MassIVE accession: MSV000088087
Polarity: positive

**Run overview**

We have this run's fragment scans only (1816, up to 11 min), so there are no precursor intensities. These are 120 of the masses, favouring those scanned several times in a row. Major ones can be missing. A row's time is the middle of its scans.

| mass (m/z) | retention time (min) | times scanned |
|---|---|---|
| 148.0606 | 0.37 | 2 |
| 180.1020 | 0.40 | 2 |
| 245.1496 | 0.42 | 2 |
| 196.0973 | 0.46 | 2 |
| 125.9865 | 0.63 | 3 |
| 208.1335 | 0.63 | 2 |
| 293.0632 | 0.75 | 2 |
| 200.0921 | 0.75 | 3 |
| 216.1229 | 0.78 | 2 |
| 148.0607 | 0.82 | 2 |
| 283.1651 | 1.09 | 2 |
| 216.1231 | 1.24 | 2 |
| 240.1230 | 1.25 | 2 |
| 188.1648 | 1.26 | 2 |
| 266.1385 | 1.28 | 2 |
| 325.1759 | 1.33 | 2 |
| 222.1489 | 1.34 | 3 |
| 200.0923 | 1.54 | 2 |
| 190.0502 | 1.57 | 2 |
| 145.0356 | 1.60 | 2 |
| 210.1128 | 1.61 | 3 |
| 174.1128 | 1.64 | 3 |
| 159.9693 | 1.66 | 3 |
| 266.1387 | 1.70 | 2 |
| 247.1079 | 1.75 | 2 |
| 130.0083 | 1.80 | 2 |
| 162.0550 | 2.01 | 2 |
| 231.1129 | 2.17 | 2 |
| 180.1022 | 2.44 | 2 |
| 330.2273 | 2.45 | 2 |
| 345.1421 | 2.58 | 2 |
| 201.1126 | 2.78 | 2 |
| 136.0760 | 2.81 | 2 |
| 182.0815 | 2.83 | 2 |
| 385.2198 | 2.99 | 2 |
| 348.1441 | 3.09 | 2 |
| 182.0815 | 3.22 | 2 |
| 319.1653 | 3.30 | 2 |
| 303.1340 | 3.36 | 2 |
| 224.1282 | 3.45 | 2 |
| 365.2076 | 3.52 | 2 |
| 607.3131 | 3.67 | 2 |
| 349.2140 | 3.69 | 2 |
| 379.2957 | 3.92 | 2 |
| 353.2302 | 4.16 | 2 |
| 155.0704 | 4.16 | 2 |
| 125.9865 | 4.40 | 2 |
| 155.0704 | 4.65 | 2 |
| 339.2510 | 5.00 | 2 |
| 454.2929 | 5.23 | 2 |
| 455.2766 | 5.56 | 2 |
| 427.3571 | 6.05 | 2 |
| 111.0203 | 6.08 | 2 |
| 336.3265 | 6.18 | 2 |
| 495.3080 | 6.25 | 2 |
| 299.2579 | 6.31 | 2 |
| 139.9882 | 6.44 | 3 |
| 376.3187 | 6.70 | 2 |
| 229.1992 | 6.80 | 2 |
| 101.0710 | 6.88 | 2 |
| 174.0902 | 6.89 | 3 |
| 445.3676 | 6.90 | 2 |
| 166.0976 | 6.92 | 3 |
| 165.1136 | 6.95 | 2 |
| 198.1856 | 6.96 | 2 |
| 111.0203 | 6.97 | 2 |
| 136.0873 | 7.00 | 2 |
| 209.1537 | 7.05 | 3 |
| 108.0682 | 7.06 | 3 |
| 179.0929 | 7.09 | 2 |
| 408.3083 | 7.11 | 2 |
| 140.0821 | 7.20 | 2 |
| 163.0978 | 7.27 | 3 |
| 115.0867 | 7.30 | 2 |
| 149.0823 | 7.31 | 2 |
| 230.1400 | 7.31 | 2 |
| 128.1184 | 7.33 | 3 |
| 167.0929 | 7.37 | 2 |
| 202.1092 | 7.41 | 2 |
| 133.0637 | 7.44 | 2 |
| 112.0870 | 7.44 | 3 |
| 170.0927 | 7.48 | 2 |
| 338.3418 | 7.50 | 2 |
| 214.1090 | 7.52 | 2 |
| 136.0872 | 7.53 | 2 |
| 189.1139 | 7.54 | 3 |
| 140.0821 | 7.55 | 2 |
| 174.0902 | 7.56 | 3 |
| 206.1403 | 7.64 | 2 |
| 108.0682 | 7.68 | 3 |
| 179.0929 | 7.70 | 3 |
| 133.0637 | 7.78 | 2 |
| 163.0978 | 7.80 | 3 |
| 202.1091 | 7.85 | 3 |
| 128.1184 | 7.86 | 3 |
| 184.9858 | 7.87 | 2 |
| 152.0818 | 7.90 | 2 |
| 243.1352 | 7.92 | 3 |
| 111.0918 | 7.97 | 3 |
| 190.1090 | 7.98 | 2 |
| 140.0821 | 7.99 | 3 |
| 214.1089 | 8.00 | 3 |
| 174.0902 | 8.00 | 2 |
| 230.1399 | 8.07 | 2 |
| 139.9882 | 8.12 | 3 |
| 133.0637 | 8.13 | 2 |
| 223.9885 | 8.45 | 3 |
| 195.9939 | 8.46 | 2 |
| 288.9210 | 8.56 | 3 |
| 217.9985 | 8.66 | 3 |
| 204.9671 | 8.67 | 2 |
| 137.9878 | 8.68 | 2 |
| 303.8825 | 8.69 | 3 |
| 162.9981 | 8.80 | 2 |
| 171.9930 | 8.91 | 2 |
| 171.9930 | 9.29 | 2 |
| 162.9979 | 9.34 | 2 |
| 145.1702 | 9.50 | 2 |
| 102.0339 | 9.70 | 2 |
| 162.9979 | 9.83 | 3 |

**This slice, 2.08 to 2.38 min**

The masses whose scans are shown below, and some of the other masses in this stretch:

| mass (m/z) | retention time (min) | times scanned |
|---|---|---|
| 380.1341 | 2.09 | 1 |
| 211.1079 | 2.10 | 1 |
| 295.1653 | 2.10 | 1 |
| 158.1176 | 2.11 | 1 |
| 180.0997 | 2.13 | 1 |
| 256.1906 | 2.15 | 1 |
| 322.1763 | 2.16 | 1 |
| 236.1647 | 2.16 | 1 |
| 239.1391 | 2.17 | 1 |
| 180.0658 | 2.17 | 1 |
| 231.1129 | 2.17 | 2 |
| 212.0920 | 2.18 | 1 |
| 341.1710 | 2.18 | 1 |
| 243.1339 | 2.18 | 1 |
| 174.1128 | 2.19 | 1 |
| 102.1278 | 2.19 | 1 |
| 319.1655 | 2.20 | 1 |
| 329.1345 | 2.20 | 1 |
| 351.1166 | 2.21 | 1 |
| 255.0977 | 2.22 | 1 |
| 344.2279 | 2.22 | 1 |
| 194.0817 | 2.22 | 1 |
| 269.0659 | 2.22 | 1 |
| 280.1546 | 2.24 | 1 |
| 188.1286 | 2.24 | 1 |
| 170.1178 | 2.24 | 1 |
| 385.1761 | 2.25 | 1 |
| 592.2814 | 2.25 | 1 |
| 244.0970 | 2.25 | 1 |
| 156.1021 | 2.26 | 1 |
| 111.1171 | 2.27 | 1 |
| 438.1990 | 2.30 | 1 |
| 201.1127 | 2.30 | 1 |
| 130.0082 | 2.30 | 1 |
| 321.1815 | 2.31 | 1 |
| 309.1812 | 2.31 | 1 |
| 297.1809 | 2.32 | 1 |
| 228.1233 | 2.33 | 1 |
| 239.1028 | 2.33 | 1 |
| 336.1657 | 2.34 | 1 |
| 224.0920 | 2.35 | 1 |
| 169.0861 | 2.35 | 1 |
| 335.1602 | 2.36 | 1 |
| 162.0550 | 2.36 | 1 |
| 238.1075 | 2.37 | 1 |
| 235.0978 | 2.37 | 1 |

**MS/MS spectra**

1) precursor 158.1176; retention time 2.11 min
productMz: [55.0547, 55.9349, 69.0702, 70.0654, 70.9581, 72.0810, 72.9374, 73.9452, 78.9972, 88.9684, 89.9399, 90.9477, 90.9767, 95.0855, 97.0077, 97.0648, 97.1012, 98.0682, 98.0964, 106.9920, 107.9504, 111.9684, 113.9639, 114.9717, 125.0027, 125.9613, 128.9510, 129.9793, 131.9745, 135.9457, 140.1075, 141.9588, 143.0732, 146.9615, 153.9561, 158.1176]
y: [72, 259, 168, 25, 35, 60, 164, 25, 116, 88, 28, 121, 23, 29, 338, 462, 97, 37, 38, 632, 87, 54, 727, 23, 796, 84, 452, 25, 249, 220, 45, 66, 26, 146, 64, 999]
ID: Ion formula C8H16NO2+; adduct and structure open. Much of the strong signal is not assigned to this ion.

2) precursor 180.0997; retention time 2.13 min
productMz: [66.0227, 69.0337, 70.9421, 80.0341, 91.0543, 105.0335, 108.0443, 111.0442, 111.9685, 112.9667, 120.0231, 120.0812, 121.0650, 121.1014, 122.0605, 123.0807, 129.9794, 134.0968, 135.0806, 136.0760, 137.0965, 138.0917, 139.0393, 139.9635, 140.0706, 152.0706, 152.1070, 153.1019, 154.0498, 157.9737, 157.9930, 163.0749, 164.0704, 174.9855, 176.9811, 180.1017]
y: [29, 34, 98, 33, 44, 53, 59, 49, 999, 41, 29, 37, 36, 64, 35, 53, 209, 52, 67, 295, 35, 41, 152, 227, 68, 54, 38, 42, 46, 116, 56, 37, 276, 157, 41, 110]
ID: Ion formula C8H15NNaO2+; adduct and structure open. Another ion of the same compound would help confirm this. Much of the strong signal is not assigned to this ion.

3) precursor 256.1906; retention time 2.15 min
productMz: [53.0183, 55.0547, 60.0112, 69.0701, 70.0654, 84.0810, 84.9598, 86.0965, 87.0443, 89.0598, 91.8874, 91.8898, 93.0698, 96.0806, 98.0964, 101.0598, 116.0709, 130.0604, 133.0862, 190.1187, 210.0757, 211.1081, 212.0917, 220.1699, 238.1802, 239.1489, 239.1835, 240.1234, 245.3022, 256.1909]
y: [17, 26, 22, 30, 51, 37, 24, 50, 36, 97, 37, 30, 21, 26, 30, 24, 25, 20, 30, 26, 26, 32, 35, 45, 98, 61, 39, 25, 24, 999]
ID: Ion formula C14H26NO3+; adduct and structure open. Confidence 0.95.
Peak assignments:
  m/z 55.0547 C4H7+
  m/z 69.0701 C5H9+
  m/z 70.0654 C4H8N+
  m/z 84.0810 C5H10N+
  m/z 86.0965 C5H12N+
  m/z 87.0443 C4H7O2+
  m/z 93.0698 C7H9+
  m/z 96.0806 C6H10N+
  m/z 98.0964 C6H12N+
  m/z 101.0598 C5H9O2+
  m/z 116.0709 C5H10NO2+
  m/z 220.1699 C14H22NO+
  m/z 238.1802 C14H24NO2+
  m/z 256.1909 precursor

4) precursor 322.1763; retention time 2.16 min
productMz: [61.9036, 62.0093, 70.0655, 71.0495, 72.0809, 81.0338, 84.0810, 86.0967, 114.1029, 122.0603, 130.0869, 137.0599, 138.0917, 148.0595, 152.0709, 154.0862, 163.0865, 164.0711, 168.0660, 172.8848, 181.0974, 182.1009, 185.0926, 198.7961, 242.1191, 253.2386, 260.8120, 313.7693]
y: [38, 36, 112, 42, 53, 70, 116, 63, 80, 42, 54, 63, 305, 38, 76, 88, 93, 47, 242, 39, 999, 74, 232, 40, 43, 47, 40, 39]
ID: Ion C16H24N3O4+, likely [M+H]+ of C16H23N3O4; structure open. A better scan would help confirm this. Confidence 0.75.
Peak assignments:
  m/z 70.0655 C4H8N+
  m/z 71.0495 C4H7O+
  m/z 72.0809 C4H10N+
  m/z 81.0338 C5H5O+
  m/z 84.0810 C5H10N+
  m/z 86.0967 C5H12N+
  m/z 114.1029 C5H12N3+
  m/z 122.0603 C7H8NO+
  m/z 130.0869 C6H12NO2+
  m/z 137.0599 C8H9O2+
  m/z 138.0917 C8H12NO+
  m/z 152.0709 C8H10NO2+
  m/z 154.0862 C8H12NO2+
  m/z 163.0865 C9H11N2O+
  m/z 164.0711 C9H10NO2+
  m/z 168.0660 C8H10NO3+
  m/z 181.0974 C9H13N2O2+
  m/z 185.0926 C8H13N2O3+

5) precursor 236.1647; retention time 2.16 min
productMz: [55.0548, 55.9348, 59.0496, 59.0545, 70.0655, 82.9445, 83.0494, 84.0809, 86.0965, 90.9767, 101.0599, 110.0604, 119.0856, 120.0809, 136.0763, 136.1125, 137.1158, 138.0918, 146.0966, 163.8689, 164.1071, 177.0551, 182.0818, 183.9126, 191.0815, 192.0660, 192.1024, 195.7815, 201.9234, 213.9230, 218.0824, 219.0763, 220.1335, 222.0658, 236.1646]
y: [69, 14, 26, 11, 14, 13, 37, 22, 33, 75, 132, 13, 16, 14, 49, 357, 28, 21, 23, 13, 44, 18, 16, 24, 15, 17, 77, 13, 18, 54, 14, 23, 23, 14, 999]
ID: Ion formula C14H22NO2+; adduct and structure open. Confidence 0.99.
Peak assignments:
  m/z 55.0548 C4H7+
  m/z 59.0496 C3H7O+
  m/z 70.0655 C4H8N+
  m/z 83.0494 C5H7O+
  m/z 84.0809 C5H10N+
  m/z 86.0965 C5H12N+
  m/z 101.0599 C5H9O2+
  m/z 119.0856 C9H11+
  m/z 120.0809 C8H10N+
  m/z 136.0763 C8H10NO+
  m/z 136.1125 C9H14N+
  m/z 138.0918 C8H12NO+
  m/z 146.0966 C10H12N+
  m/z 164.1071 C10H14NO+
  m/z 192.1024 C11H14NO2+
  m/z 220.1335 C13H18NO2+
  m/z 236.1646 precursor

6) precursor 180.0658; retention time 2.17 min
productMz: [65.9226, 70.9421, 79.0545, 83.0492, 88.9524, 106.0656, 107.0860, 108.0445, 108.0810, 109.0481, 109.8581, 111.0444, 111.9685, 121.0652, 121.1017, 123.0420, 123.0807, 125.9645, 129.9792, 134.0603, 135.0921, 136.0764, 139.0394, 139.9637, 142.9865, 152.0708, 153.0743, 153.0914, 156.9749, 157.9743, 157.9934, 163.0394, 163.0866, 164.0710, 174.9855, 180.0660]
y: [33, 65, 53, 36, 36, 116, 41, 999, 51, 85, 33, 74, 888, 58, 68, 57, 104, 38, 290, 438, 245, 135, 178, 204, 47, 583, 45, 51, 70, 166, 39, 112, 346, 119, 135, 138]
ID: Likely calcium adduct ion: CaC4H13N4Na+. Confidence 0.53.

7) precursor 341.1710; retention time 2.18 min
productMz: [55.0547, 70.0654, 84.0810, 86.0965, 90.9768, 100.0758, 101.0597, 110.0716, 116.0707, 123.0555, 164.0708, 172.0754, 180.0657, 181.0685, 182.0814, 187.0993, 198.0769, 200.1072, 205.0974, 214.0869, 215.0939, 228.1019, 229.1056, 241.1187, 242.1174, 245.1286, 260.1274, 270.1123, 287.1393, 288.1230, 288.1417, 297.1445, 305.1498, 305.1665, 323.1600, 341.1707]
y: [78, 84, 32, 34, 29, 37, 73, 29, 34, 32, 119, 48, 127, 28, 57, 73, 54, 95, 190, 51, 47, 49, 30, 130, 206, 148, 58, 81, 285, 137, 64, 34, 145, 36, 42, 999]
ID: Ion C16H25N2O6+, likely [M+H]+ of C16H24N2O6; structure open. Confidence 0.78.
Peak assignments:
  m/z 55.0547 C4H7+
  m/z 70.0654 C4H8N+
  m/z 84.0810 C5H10N+
  m/z 86.0965 C5H12N+
  m/z 100.0758 C5H10NO+
  m/z 101.0597 C5H9O2+
  m/z 116.0707 C5H10NO2+
  m/z 123.0555 C6H7N2O+
  m/z 164.0708 C9H10NO2+
  m/z 172.0754 C11H10NO+
  m/z 180.0657 C9H10NO3+
  m/z 182.0814 C9H12NO3+
  m/z 187.0993 C12H13NO+•
  m/z 198.0769 C9H12NO4+
  m/z 200.1072 C13H14NO+
  m/z 205.0974 C11H13N2O2+
  m/z 214.0869 C13H12NO2+
  m/z 215.0939 C13H13NO2+•
  m/z 228.1019 C14H14NO2+
  m/z 241.1187 C11H17N2O4+
  m/z 242.1174 C15H16NO2+
  m/z 245.1286 C14H17N2O2+
  m/z 270.1123 C16H16NO3+
  m/z 287.1393 C16H19N2O3+
  m/z 288.1230 C16H18NO4+
  m/z 297.1445 C14H21N2O5+
  m/z 305.1498 C16H21N2O4+
  m/z 323.1600 C16H23N2O5+
  m/z 341.1707 precursor

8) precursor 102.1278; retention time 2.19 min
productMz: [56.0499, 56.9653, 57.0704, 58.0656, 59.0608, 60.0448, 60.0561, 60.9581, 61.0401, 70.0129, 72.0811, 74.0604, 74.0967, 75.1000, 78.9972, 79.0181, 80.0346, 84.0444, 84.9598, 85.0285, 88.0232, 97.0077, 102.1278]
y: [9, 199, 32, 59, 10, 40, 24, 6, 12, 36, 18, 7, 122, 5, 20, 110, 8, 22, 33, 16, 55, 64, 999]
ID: Ion C6H16N+, likely [M+H]+ of C6H15N; structure open.

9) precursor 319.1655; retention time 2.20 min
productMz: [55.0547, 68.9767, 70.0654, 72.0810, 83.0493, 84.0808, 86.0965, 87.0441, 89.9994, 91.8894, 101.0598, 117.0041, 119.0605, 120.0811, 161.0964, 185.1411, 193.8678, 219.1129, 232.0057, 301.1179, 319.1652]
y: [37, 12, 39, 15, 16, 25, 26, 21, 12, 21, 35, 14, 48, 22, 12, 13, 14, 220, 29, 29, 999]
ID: Ion C17H23N2O4+, likely [M+H]+ of C17H22N2O4; structure open. A better scan would help confirm this. Confidence 0.73.
Peak assignments:
  m/z 55.0547 C4H7+
  m/z 70.0654 C4H8N+
  m/z 72.0810 C4H10N+
  m/z 83.0493 C5H7O+
  m/z 84.0808 C5H10N+
  m/z 86.0965 C5H12N+
  m/z 87.0441 C4H7O2+
  m/z 101.0598 C5H9O2+
  m/z 119.0605 C7H7N2+
  m/z 120.0811 C8H10N+
  m/z 161.0964 C11H13O+
  m/z 219.1129 C12H15N2O2+
  m/z 319.1652 precursor

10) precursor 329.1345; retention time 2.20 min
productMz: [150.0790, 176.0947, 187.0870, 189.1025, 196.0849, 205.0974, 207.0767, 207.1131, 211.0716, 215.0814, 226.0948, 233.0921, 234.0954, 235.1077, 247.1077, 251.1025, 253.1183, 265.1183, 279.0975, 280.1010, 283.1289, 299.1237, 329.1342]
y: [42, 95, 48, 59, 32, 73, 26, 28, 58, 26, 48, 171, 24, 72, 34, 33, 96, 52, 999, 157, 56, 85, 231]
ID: Ion C14H21N2O7+, likely [M+H]+ of C14H20N2O7; structure open. Confidence 0.96. Likely class: Carboxylic acids and derivatives.
Ranked candidates for C14H20N2O7 [M+H]+:
  21% CC=C(NC1=C(OC)C(=NCC(=O)O)CC(O)(CO)C1)C(=O)O
  7% COC1=C(NC(C(=O)O)C(C)O)C=C(CO)CC1=NCC(=O)O (in silico)
  72% something else
Peak assignments:
  m/z 187.0870 C11H11N2O+
  m/z 189.1025 C11H13N2O+
  m/z 205.0974 C11H13N2O2+
  m/z 211.0716 C9H11N2O4+
  m/z 233.0921 C12H13N2O3+
  m/z 235.1077 C12H15N2O3+
  m/z 253.1183 C12H17N2O4+
  m/z 265.1183 C13H17N2O4+
  m/z 279.0975 C13H15N2O5+
  m/z 283.1289 C13H19N2O5+
  m/z 299.1237 C13H19N2O6+
  m/z 329.1342 precursor

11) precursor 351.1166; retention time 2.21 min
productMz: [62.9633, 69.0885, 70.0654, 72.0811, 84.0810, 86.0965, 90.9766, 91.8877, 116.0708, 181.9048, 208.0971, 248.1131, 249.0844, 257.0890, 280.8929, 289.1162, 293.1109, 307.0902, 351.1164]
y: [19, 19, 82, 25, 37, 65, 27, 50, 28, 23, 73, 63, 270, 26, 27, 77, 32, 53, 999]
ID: Appears at about the same time as scan 10, and the two masses fit one molecule, C14H20N2O7, as [M+H]+ there and [M+Na]+ here. That would make the ion C14H20N2NaO7+.
Ranked candidates for C14H20N2O7 [M+Na]+:
  9% O=C(O)COCCOCCCNC(=O)CCN1C(=O)C=CC1=O (in silico)
  4% O=C(O)COCCOCC(=O)NCCCCN1C(=O)C=CC1=O
  87% something else
Peak assignments:
  m/z 70.0654 C4H8N+
  m/z 72.0811 C4H10N+
  m/z 84.0810 C5H10N+
  m/z 86.0965 C5H12N+
  m/z 116.0708 C5H10NO2+
  m/z 208.0971 C11H14NO3+
  m/z 248.1131 C10H18NO6+
  m/z 249.0844 C10H14N2NaO4+
  m/z 289.1162 C13H18N2NaO4+
  m/z 293.1109 C12H18N2NaO5+
  m/z 307.0902 C12H16N2NaO6+
  m/z 351.1164 precursor

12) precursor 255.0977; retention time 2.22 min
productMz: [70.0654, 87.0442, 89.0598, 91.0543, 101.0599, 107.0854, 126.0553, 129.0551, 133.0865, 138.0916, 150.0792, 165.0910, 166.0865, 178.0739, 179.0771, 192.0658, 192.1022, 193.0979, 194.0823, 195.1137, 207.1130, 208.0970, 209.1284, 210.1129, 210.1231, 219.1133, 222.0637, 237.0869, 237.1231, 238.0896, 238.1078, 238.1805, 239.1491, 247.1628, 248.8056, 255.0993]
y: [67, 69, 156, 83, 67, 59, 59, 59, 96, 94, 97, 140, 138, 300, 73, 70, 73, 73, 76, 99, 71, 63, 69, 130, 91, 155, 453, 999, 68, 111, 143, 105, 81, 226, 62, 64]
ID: Tentative composition C11H15N2O5+. Confidence 0.85.
Peak assignments:
  m/z 70.0654 C4H8N+
  m/z 87.0442 C4H7O2+
  m/z 89.0598 C4H9O2+
  m/z 91.0543 C7H7+
  m/z 101.0599 C5H9O2+
  m/z 107.0854 C8H11+
  m/z 126.0553 C6H8NO2+
  m/z 129.0551 C6H9O3+
  m/z 138.0916 C8H12NO+
  m/z 165.0910 C10H13O2+
  m/z 166.0865 C9H12NO2+
  m/z 178.0739 C9H10N2O2+•
  m/z 192.0658 C10H10NO3+
  m/z 193.0979 C10H13N2O2+
  m/z 194.0823 C10H12NO3+
  m/z 222.0637 C10H10N2O4+•
  m/z 237.0869 C11H13N2O4+
  m/z 255.0993 precursor

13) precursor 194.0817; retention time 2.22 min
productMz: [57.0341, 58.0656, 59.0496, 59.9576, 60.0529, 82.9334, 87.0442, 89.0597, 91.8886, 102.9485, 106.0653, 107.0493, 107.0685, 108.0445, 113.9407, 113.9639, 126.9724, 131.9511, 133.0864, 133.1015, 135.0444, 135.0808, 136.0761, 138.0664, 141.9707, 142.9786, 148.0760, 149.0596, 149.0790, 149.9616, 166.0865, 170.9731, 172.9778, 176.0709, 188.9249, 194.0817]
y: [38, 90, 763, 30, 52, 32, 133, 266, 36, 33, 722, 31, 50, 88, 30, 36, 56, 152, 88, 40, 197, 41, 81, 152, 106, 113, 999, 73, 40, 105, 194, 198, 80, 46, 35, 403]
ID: Ion formula C10H12NO3+; adduct and structure open. Confidence 0.90.
Peak assignments:
  m/z 58.0656 C3H8N+
  m/z 59.0496 C3H7O+
  m/z 87.0442 C4H7O2+
  m/z 89.0597 C4H9O2+
  m/z 106.0653 C7H8N+
  m/z 108.0445 C6H6NO+
  m/z 135.0444 C8H7O2+
  m/z 135.0808 C9H11O+
  m/z 136.0761 C8H10NO+
  m/z 148.0760 C9H10NO+
  m/z 149.0596 C9H9O2+
  m/z 166.0865 C9H12NO2+
  m/z 176.0709 C10H10NO2+
  m/z 194.0817 precursor

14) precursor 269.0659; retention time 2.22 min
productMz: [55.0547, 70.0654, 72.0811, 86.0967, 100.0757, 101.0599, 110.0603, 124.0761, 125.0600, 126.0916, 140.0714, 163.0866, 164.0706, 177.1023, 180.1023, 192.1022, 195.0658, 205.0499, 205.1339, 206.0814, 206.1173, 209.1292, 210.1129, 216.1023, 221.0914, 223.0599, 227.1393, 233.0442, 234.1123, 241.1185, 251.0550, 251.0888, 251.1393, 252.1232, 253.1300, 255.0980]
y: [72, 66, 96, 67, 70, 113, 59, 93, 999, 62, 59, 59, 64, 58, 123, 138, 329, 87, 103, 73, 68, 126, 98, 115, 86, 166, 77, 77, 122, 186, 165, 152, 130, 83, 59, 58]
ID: Tentative composition C12H13O7+. Confidence 0.81.
Peak assignments:
  m/z 55.0547 C4H7+
  m/z 101.0599 C5H9O2+
  m/z 125.0600 C7H9O2+
  m/z 195.0658 C10H11O4+
  m/z 205.0499 C11H9O4+
  m/z 223.0599 C11H11O5+
  m/z 233.0442 C12H9O5+
  m/z 251.0550 C12H11O6+

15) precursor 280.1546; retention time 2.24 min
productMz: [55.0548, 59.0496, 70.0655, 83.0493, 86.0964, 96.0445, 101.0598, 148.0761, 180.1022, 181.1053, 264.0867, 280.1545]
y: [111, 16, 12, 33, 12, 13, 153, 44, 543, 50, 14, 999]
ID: Tentative composition C15H22NO4+. Confidence 0.74.
Peak assignments:
  m/z 55.0548 C4H7+
  m/z 83.0493 C5H7O+
  m/z 101.0598 C5H9O2+
  m/z 148.0761 C9H10NO+
  m/z 180.1022 C10H14NO2+
  m/z 280.1545 precursor

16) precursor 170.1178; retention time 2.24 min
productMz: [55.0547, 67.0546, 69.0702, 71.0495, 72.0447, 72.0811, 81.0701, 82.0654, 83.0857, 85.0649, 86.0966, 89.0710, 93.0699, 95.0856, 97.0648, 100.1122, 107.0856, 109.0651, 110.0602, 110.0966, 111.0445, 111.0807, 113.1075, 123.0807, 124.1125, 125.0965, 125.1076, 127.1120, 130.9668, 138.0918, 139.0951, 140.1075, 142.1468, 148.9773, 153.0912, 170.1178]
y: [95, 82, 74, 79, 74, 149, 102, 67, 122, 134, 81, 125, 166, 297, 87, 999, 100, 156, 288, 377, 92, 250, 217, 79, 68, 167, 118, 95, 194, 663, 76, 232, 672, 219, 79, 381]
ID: Ion C9H16NO2+, likely [M+H]+ of C9H15NO2; structure open. Confidence 0.81.
Peak assignments:
  m/z 55.0547 C4H7+
  m/z 67.0546 C5H7+
  m/z 69.0702 C5H9+
  m/z 71.0495 C4H7O+
  m/z 72.0447 C3H6NO+
  m/z 72.0811 C4H10N+
  m/z 81.0701 C6H9+
  m/z 82.0654 C5H8N+
  m/z 83.0857 C6H11+
  m/z 85.0649 C5H9O+
  m/z 86.0966 C5H12N+
  m/z 93.0699 C7H9+
  m/z 95.0856 C7H11+
  m/z 97.0648 C6H9O+
  m/z 100.1122 C6H14N+
  m/z 107.0856 C8H11+
  m/z 109.0651 C7H9O+
  m/z 110.0602 C6H8NO+
  m/z 110.0966 C7H12N+
  m/z 111.0445 C6H7O2+
  m/z 111.0807 C7H11O+
  m/z 123.0807 C8H11O+
  m/z 124.1125 C8H14N+
  m/z 125.0965 C8H13O+
  m/z 127.1120 C8H15O+
  m/z 138.0918 C8H12NO+
  m/z 140.1075 C8H14NO+
  m/z 153.0912 C9H13O2+
  m/z 170.1178 precursor

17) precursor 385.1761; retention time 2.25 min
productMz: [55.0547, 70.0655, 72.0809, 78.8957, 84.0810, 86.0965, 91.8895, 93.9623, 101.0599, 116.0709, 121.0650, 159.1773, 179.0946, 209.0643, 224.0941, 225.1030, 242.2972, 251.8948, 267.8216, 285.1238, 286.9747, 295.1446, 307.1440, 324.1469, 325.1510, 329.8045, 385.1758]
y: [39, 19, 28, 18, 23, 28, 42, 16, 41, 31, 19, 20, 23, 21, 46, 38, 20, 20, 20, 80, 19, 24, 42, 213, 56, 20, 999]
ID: Ion C21H25N2O5+, likely [M+H]+ of C21H24N2O5; structure open. A better scan would help confirm this. Confidence 0.72.
Ranked candidates for C21H21NO5 [M+NH4]+:
  11% (4-oxo-3-phenoxychromen-7-yl) 2-amino-3-methylpentanoate, CCC(C)C(N)C(=O)Oc1ccc2c(=O)c(Oc3ccccc3)coc2c1
  89% something else
Peak assignments:
  m/z 55.0547 C4H7+
  m/z 70.0655 C4H8N+
  m/z 72.0809 C4H10N+
  m/z 84.0810 C5H10N+
  m/z 86.0965 C5H12N+
  m/z 101.0599 C5H9O2+
  m/z 116.0709 C5H10NO2+
  m/z 121.0650 C8H9O+
  m/z 179.0946 C10H13NO2+•
  m/z 224.0941 C14H12N2O+•
  m/z 225.1030 C14H13N2O+
  m/z 285.1238 C16H17N2O3+
  m/z 295.1446 C18H19N2O2+
  m/z 307.1440 C19H19N2O2+
  m/z 324.1469 C19H20N2O3+•
  m/z 385.1758 precursor

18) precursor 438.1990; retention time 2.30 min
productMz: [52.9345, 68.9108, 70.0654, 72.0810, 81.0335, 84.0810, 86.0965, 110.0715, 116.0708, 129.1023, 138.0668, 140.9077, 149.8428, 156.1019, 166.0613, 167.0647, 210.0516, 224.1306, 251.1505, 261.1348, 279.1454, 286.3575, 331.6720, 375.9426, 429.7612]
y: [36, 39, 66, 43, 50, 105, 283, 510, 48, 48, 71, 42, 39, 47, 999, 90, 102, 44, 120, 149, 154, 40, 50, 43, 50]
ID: Ion C19H28N5O7+, likely [M+H]+ of C19H27N5O7; structure open. Confidence 0.84.
Peak assignments:
  m/z 70.0654 C4H8N+
  m/z 72.0810 C4H10N+
  m/z 81.0335 C5H5O+
  m/z 84.0810 C5H10N+
  m/z 86.0965 C5H12N+
  m/z 110.0715 C5H8N3+
  m/z 116.0708 C5H10NO2+
  m/z 129.1023 C6H13N2O+
  m/z 138.0668 C6H8N3O+
  m/z 156.1019 C8H14NO2+
  m/z 166.0613 C7H8N3O2+
  m/z 210.0516 C8H8N3O4+
  m/z 251.1505 C12H19N4O2+
  m/z 261.1348 C13H17N4O2+
  m/z 279.1454 C13H19N4O3+

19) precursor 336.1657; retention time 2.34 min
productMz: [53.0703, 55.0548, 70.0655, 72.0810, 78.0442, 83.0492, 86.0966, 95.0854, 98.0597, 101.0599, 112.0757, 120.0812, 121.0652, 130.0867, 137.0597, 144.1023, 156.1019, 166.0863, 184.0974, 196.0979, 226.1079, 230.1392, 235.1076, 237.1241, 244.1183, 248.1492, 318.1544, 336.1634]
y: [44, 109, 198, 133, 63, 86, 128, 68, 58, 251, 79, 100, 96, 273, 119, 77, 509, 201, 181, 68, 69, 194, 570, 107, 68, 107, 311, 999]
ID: Mass differences fit H2O to 318.1544, C6H12O6 to 156.1019. Small ions: 156.1019 C8H14NO2+, 144.1023 C7H14NO2+, 130.0867 C6H12NO2+, 121.0652 C8H9O+, 120.0812 C8H10N+, 112.0757 C6H10NO+, 101.0599 C5H9O2+, 95.0854 C7H11+, 86.0966 C5H12N+, 83.0492 C5H7O+, 72.0810 C4H10N+, 70.0655 C4H8N+, 55.0548 C4H7+. Commonly read as 120.0812 (phenylalanine immonium), 86.0966 (leucine or isoleucine immonium), 70.0655 (proline immonium), though other structures fit.

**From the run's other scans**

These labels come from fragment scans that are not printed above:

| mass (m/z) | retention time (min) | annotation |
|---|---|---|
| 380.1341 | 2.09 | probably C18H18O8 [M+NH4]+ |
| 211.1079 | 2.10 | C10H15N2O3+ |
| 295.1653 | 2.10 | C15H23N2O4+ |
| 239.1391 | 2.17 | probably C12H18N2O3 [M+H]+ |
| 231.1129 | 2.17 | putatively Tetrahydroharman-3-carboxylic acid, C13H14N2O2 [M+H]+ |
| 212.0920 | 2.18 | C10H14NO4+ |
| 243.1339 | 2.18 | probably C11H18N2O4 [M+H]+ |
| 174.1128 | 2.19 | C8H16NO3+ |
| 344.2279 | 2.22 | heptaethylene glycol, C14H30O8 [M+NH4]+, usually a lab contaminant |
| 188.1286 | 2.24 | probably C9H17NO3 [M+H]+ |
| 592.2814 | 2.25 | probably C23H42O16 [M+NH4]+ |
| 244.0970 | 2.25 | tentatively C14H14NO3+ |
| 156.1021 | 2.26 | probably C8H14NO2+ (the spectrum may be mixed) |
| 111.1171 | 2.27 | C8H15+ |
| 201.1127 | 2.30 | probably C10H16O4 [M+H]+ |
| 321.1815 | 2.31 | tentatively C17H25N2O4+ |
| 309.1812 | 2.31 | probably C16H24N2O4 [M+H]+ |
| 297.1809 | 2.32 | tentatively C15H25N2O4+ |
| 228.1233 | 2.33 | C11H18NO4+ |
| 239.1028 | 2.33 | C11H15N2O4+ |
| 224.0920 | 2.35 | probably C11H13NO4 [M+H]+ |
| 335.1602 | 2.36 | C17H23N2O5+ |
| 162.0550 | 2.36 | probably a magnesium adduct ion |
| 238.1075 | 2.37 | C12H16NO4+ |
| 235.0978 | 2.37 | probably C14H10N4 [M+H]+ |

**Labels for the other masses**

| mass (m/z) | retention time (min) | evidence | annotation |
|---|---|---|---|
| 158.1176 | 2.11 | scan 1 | probably C8H16NO2+ (the spectrum may be mixed) |
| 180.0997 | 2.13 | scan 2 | probably C8H15NNaO2+ (the spectrum may be mixed) |
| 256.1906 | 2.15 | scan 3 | C14H26NO3+ |
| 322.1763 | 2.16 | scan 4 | probably C16H23N3O4 [M+H]+ |
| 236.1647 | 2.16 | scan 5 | C14H22NO2+ |
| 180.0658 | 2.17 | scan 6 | probably a calcium adduct ion |
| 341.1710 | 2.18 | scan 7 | probably C16H24N2O6 [M+H]+ |
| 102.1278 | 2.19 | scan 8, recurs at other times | probably C6H15N [M+H]+ (perhaps background, or a peak's tail) |
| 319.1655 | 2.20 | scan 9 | probably C17H22N2O4 [M+H]+ |
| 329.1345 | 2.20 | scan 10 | probably C14H20N2O7 [M+H]+ |
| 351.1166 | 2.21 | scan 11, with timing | probably [M+Na]+ of the molecule that gives 329.1345 (C14H20N2O7) |
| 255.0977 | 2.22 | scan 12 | tentatively C11H15N2O5+ |
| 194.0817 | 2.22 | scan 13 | C10H12NO3+ |
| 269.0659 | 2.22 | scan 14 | tentatively C12H13O7+ |
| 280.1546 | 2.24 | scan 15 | tentatively C15H22NO4+ |
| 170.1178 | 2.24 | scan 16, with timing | probably [M+H-H2O]+ of the molecule that gives 188.1286 (C9H17NO3) |
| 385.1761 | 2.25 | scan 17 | probably C21H24N2O5 [M+H]+ |
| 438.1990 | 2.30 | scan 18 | probably C19H27N5O7 [M+H]+ |
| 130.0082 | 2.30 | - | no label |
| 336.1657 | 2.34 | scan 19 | no label |
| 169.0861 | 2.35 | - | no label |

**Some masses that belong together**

- At 2.20 min, 2 masses probably come from one molecule, C14H20N2O7: 329.1345 [M+H]+ and 351.1166 [M+Na]+.
- At 2.24 min, 2 masses probably come from one molecule, C9H17NO3: 188.1286 [M+H]+ and 170.1178 [M+H-H2O]+.